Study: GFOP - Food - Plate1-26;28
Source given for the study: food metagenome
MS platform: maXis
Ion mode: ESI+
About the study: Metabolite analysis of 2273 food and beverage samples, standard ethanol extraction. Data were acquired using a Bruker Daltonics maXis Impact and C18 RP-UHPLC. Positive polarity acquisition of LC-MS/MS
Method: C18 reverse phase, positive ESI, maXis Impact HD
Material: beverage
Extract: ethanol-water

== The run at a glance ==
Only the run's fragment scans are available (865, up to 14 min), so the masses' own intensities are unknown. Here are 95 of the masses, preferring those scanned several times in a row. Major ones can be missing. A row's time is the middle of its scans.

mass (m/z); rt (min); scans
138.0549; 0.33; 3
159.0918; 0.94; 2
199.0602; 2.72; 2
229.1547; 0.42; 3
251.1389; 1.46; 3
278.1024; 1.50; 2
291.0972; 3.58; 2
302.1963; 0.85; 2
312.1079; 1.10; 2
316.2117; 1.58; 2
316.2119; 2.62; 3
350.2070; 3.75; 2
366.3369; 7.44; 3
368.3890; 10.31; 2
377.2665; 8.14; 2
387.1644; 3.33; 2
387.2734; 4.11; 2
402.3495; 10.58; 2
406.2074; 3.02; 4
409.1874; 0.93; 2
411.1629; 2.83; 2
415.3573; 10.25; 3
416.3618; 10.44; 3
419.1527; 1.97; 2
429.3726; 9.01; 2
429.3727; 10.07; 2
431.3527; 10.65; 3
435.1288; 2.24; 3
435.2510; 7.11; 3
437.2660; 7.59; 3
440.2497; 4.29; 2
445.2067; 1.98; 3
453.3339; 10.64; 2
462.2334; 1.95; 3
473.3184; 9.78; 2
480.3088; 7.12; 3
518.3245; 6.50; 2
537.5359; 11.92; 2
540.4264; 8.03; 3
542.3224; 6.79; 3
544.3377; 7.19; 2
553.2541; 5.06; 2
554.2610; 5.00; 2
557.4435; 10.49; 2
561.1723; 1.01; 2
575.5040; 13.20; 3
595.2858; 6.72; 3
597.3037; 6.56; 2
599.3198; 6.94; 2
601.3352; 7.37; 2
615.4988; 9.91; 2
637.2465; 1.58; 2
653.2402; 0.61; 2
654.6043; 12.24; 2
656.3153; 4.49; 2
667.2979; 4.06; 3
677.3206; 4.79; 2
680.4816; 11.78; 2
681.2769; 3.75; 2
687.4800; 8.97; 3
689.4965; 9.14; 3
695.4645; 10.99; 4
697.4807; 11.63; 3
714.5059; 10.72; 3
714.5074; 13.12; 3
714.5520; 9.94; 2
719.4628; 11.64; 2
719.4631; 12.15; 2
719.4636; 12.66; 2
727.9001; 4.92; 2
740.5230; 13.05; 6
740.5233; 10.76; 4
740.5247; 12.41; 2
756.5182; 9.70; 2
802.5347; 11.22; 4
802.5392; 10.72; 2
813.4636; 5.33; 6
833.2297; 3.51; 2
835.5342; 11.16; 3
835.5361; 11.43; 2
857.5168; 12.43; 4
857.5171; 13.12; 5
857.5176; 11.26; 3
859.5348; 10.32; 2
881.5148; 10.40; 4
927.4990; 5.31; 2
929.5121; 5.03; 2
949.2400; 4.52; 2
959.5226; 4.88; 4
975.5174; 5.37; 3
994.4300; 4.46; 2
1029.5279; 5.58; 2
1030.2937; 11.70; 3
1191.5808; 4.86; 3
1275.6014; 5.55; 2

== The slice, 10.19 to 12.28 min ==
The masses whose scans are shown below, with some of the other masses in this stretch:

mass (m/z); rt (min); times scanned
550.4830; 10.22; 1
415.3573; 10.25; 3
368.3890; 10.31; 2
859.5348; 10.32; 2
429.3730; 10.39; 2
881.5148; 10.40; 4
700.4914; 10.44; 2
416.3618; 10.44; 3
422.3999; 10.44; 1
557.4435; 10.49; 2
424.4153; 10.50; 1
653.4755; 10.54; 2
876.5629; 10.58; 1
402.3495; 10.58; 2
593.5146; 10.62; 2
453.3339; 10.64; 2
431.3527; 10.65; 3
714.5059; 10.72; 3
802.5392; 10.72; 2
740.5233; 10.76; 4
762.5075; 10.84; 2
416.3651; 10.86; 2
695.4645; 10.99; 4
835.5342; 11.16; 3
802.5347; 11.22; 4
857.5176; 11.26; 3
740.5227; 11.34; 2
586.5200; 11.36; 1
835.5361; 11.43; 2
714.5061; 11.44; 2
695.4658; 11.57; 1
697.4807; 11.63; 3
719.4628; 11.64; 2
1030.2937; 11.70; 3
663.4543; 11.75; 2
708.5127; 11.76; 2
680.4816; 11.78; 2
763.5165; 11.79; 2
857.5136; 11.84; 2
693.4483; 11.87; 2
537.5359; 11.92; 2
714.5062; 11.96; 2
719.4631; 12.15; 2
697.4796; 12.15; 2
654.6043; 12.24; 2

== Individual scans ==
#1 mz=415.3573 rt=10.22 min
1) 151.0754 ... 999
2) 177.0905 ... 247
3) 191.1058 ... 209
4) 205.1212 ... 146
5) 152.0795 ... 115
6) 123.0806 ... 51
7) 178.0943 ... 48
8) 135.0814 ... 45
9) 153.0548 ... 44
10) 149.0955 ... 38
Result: Best ion formula, uncertain: C28H47O2+. (p = 0.87). Likely class: Prenol lipids.
Ranked candidates for C28H46O2 [M+H]+: CC(C)=CCCC(C)CCCC(C)CCCC1(C)CCc2cc(O)c(C)c(C)c2O1 28%; CC(C)=CCCC(C)CCCC(C)CCCC1(C)CCc2c(C)c(O)cc(C)c2O1 13%; not listed 59%
Peak formulas, by exact mass: 191.1058 C12H15O2+; 177.0905 C11H13O2+; 151.0754 C9H11O2+; 135.0814 C9H11O+; 123.0806 C8H11O+

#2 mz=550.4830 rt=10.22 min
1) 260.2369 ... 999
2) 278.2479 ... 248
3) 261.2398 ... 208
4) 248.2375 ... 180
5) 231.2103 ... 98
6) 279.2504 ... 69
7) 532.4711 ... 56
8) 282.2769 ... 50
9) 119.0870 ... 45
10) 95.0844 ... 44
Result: C34H64NO4+; most likely C34H63NO4 as [M+H]+. No structure assigned. (p = 0.96).
Peak formulas, by exact mass: 532.4711 C34H62NO3+; 278.2479 C18H32NO+; 260.2369 C18H30N+; 248.2375 C17H30N+; 231.2103 C17H27+

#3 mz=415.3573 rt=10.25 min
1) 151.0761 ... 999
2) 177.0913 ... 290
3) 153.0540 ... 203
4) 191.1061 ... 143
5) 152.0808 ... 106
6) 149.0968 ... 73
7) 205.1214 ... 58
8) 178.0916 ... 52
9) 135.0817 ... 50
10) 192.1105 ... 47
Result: Best ion formula, uncertain: C28H47O2+. (p = 0.60).
Ranked candidates for C28H46O2 [M+H]+: CC(C)=CCCC(C)CCCC(C)CCCC1(C)CCc2c(C)c(O)cc(C)c2O1 19%; CC(C)=CCCC(C)CCCC(C)CCCC1(C)CCc2cc(O)c(C)c(C)c2O1 18%; not listed 63%
Peak formulas, by exact mass: 205.1214 C13H17O2+; 191.1061 C12H15O2+; 177.0913 C11H13O2+; 151.0761 C9H11O2+; 149.0968 C10H13O+

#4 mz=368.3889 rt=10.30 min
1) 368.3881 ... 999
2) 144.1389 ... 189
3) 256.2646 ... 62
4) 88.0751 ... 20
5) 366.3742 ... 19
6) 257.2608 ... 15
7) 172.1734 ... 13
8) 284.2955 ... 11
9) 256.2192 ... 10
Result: [M+H]+ of C24H49NO; a weak lead is N-octylhexadecanamide, CCCCCCCCCCCCCCCC(=O)NCCCCCCCC or something close to it. (p = 0.51). Likely class: Fatty Acyls.
Ranked candidates for C24H49NO [M+H]+: N-octylhexadecanamide, CCCCCCCCCCCCCCCC(=O)NCCCCCCCC 39%; N-hexadecyloctanamide, CCCCCCCCCCCCCCCCNC(=O)CCCCCCC 16%; N,N-dioctyloctanamide, CCCCCCCCN(CCCCCCCC)C(=O)CCCCCCC 6%; 2-ethyl-N,N-bis(2-ethylhexyl)hexanamide, CCCCC(CC)CN(CC(CC)CCCC)C(=O)C(CC)CCCC 3%; not listed 36%
Peak formulas, by exact mass: 368.3881 C24H50NO+ (precursor); 284.2955 C18H38NO+; 256.2646 C16H34NO+; 144.1389 C8H18NO+; 88.0751 C4H10NO+

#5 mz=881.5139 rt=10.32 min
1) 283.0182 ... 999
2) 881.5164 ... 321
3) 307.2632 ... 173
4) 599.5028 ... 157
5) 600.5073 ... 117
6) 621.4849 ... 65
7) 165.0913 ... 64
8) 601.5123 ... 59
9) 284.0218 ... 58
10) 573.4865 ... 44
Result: C45H79NaO13P+; most likely C45H79O13P as [M+Na]+. No structure assigned. (p = 0.95). Likely class: Glycerophospholipids.
Peak formulas, by exact mass: 881.5164 C45H79NaO13P+ (precursor); 307.2632 C20H35O2+; 283.0182 C6H13NaO9P+; 165.0913 C10H13O2+

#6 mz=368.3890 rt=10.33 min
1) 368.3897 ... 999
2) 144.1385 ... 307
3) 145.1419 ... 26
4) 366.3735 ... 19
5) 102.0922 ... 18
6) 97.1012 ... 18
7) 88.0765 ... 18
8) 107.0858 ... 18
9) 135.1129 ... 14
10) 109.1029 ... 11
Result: C24H50NO+; most likely C24H49NO as [M+H]+. No structure assigned. (p = 0.97).
Ranked candidates for C24H49NO [M+H]+: N-hexadecyloctanamide, CCCCCCCCCCCCCCCCNC(=O)CCCCCCC 45%; not listed 55%
Peak formulas, by exact mass: 368.3897 C24H50NO+ (precursor); 144.1385 C8H18NO+; 107.0858 C8H11+; 102.0922 C5H12NO+; 97.1012 C7H13+; 88.0765 C4H10NO+

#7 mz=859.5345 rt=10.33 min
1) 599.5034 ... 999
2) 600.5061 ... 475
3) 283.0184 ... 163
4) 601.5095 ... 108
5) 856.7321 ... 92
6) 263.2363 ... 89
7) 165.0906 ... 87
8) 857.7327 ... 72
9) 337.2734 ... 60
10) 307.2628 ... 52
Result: Elutes with scan 5, and the two masses fit one molecule, C45H79O13P, as [M+Na]+ there and [M+H]+ here. Tentatively the lipid PI 36:4 (C45H79O13P, [M+H]+). (p = 0.59).
Peak formulas, by exact mass: 599.5034 C39H67O4+; 337.2734 C21H37O3+; 307.2628 C20H35O2+; 263.2363 C18H31O+; 165.0906 C10H13O2+

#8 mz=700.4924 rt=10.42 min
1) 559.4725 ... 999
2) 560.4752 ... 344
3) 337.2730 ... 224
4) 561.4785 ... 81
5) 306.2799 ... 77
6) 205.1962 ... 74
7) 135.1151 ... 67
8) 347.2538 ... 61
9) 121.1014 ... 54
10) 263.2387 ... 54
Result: [M+H]+ of PE 33:3, C38H70NO8P (rule-based lipid annotation).
Peak formulas, by exact mass: 559.4725 C36H63O4+; 337.2730 C21H37O3+; 306.2799 C20H36NO+; 121.1014 C9H13+

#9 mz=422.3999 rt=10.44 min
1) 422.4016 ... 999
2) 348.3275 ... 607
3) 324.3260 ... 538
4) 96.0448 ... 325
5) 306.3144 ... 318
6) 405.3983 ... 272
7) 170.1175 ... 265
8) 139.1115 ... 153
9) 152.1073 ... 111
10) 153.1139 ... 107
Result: Best ion formula, uncertain: C27H52NO2+. (p = 0.65).
Peak formulas, by exact mass: 422.4016 C27H52NO2+ (precursor); 348.3275 C23H42NO+; 324.3260 C21H42NO+; 306.3144 C21H40N+; 170.1175 C9H16NO2+; 152.1073 C9H14NO+; 139.1115 C9H15O+; 96.0448 C5H6NO+

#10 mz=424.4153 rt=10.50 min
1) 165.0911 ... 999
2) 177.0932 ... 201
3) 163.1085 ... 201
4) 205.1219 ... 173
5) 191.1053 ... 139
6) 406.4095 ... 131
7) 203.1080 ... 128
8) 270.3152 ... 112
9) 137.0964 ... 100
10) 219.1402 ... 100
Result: Best ion formula, uncertain: C27H54NO2+.

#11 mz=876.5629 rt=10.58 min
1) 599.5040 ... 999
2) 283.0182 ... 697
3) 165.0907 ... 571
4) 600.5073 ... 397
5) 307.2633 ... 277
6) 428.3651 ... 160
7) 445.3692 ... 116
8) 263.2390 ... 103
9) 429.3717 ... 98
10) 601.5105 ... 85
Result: Precursor ion composition C45H83NO13P+; no structure assigned.
Peak formulas, by exact mass: 599.5040 C39H67O4+; 445.3692 C29H49O3+; 429.3717 C29H49O2+; 307.2633 C20H35O2+; 165.0907 C10H13O2+

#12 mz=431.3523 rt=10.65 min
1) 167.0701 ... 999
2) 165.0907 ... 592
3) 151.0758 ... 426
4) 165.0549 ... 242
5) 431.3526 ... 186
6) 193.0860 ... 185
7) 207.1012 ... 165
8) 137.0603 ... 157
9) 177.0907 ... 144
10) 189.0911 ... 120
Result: Best ion formula, uncertain: C28H47O3+. (p = 0.72).
Peak formulas, by exact mass: 431.3526 C28H47O3+ (precursor); 207.1012 C12H15O3+; 193.0860 C11H13O3+; 189.0911 C12H13O2+; 177.0907 C11H13O2+; 167.0701 C9H11O3+; 165.0907 C10H13O2+; 165.0549 C9H9O3+; 151.0758 C9H11O2+; 137.0603 C8H9O2+

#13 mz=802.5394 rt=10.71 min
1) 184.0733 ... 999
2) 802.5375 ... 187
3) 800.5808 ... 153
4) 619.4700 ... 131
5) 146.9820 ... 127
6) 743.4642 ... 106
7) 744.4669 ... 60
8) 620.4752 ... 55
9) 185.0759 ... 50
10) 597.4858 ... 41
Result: Composition C44H78NNaO8P+; not identified further. (p = 0.94).
Peak formulas, by exact mass: 802.5375 C44H78NNaO8P+ (precursor); 743.4642 C41H69NaO8P+; 146.9820 C2H5NaO4P+

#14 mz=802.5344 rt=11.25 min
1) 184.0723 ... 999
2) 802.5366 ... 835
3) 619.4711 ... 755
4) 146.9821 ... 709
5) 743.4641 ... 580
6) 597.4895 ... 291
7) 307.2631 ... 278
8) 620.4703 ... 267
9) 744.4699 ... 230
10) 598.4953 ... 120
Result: Composition C44H78NNaO8P+; not identified further. (p = 0.94).
Peak formulas, by exact mass: 802.5366 C44H78NNaO8P+ (precursor); 743.4641 C41H69NaO8P+; 597.4895 C39H65O4+; 307.2631 C20H35O2+; 146.9821 C2H5NaO4P+

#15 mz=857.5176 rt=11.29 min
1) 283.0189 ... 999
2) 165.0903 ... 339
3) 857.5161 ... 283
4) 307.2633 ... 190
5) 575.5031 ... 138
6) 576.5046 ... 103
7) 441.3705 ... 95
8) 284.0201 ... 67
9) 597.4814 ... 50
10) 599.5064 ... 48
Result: C43H79NaO13P+; most likely C43H79O13P as [M+Na]+. No structure assigned. (p = 0.95). Likely class: Glycerophospholipids.
Peak formulas, by exact mass: 857.5161 C43H79NaO13P+ (precursor); 441.3705 C28H50NaO2+; 307.2633 C20H35O2+; 283.0189 C6H13NaO9P+; 165.0903 C10H13O2+

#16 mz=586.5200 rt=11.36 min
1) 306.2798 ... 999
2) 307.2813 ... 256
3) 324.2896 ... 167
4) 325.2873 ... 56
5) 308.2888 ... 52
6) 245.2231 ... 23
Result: C38H68NO3+; most likely C38H67NO3 as [M+H]+. No structure assigned. (p = 0.94).
Ranked candidates for C38H67NO3 [M+H]+: CCCCCC=CCC=CCCCCCCCC(=O)NCCOC(=O)CCCCCCCC=CCC=CCCCCC (in silico) 18%; CCCCCC=CCC=CCCCCCCCC(=O)N(CCO)C(=O)CCCCCCCC=CCC=CCCCCC 4%; not listed 78%
Peak formulas, by exact mass: 324.2896 C20H38NO2+; 306.2798 C20H36NO+

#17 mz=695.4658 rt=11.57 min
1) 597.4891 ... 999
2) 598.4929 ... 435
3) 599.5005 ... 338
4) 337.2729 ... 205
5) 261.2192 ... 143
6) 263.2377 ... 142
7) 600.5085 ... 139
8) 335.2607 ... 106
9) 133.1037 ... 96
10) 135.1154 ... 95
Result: C39H68O8P+; most likely C39H67O8P as [M+H]+. No structure assigned. (p = 0.94).
Peak formulas, by exact mass: 597.4891 C39H65O4+; 337.2729 C21H37O3+; 263.2377 C18H31O+

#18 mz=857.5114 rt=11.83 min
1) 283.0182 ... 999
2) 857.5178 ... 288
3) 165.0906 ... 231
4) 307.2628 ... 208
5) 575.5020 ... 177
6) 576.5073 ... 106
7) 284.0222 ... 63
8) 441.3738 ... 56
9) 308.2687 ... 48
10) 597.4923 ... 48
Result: C43H79NaO13P+; most likely C43H79O13P as [M+Na]+. No structure assigned. (p = 0.96).
Peak formulas, by exact mass: 857.5178 C43H79NaO13P+ (precursor); 441.3738 C30H49O2+; 307.2628 C20H35O2+; 283.0182 C6H13NaO9P+; 165.0906 C10H13O2+

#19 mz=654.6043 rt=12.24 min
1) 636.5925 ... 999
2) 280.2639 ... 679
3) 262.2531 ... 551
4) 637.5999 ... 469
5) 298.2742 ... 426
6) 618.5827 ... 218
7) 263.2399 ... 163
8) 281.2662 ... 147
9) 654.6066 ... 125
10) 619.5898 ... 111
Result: C40H80NO5+; most likely C40H79NO5 as [M+H]+. No structure assigned. (p = 0.99). Likely class: Sphingolipids.
Peak formulas, by exact mass: 654.6066 C40H80NO5+ (precursor); 636.5925 C40H78NO4+; 618.5827 C40H76NO3+; 298.2742 C18H36NO2+; 280.2639 C18H34NO+; 262.2531 C18H32N+

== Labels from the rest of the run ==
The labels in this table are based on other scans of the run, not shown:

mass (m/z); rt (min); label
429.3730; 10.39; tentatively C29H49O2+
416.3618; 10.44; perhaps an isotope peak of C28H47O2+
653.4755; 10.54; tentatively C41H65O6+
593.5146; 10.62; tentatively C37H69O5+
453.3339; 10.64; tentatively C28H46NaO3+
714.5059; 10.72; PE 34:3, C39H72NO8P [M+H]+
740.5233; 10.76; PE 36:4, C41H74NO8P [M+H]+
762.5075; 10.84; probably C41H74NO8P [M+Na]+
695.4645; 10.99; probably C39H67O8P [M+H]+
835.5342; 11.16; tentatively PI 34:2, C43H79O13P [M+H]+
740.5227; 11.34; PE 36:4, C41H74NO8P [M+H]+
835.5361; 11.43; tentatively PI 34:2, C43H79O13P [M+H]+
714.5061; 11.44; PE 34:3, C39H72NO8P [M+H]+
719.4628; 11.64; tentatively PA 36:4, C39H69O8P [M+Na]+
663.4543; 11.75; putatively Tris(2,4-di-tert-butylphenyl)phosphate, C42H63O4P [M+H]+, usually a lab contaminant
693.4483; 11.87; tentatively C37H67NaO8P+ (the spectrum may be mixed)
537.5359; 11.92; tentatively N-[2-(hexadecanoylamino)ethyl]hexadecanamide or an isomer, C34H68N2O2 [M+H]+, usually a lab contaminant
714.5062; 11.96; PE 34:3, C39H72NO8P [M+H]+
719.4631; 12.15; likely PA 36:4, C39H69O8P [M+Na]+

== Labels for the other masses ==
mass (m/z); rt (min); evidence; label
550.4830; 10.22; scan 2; probably C34H63NO4 [M+H]+
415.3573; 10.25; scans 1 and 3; tentatively C28H47O2+
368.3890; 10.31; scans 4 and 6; tentatively N-octylhexadecanamide or an isomer, C24H49NO [M+H]+, usually a lab contaminant
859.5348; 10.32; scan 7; tentatively PI 36:4, C45H79O13P [M+H]+
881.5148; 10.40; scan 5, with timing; probably [M+Na]+ of the molecule that gives 859.5348 (tentatively PI 36:4)
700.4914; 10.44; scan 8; PE 33:3, C38H70NO8P [M+H]+
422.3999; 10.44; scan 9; tentatively C27H52NO2+
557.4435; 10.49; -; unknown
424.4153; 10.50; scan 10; tentatively C27H54NO2+
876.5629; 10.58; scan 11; C45H83NO13P+
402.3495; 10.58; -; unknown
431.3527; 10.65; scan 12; tentatively C28H47O3+
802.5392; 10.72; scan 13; C44H78NNaO8P+
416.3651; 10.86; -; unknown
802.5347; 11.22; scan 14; C44H78NNaO8P+
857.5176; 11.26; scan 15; probably C43H79O13P [M+Na]+
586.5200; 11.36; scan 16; probably C38H67NO3 [M+H]+
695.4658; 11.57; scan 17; probably C39H67O8P [M+H]+
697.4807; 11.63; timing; probably [M+H]+ of the molecule that gives 719.4628 (tentatively PA 36:4)
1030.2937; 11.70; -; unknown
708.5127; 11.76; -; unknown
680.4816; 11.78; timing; probably [M+NH4]+ of the molecule that gives 663.4543 (putatively Tris(2,4-di-tert-butylphenyl)phosphate), usually a lab contaminant
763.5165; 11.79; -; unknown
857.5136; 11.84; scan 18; probably C43H79O13P [M+Na]+
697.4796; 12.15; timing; probably [M+H]+ of the molecule that gives 719.4631 (likely PA 36:4)
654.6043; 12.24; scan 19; probably C40H79NO5 [M+H]+

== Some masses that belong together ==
- At 10.32 min, 2 masses probably come from one molecule, tentatively PI 36:4 (C45H79O13P): 859.5348 [M+H]+ and 881.5148 [M+Na]+.
- At 11.64 min, 2 masses probably come from one molecule, tentatively PA 36:4 (C39H69O8P): 719.4628 [M+Na]+ and 697.4807 [M+H]+.
- At 11.75 min, 2 masses probably come from one molecule, putatively Tris(2,4-di-tert-butylphenyl)phosphate (C42H63O4P), usually a lab contaminant: 663.4543 [M+H]+ and 680.4816 [M+NH4]+.
- At 12.15 min, 2 masses probably come from one molecule, likely PA 36:4 (C39H69O8P): 719.4631 [M+Na]+ and 697.4796 [M+H]+.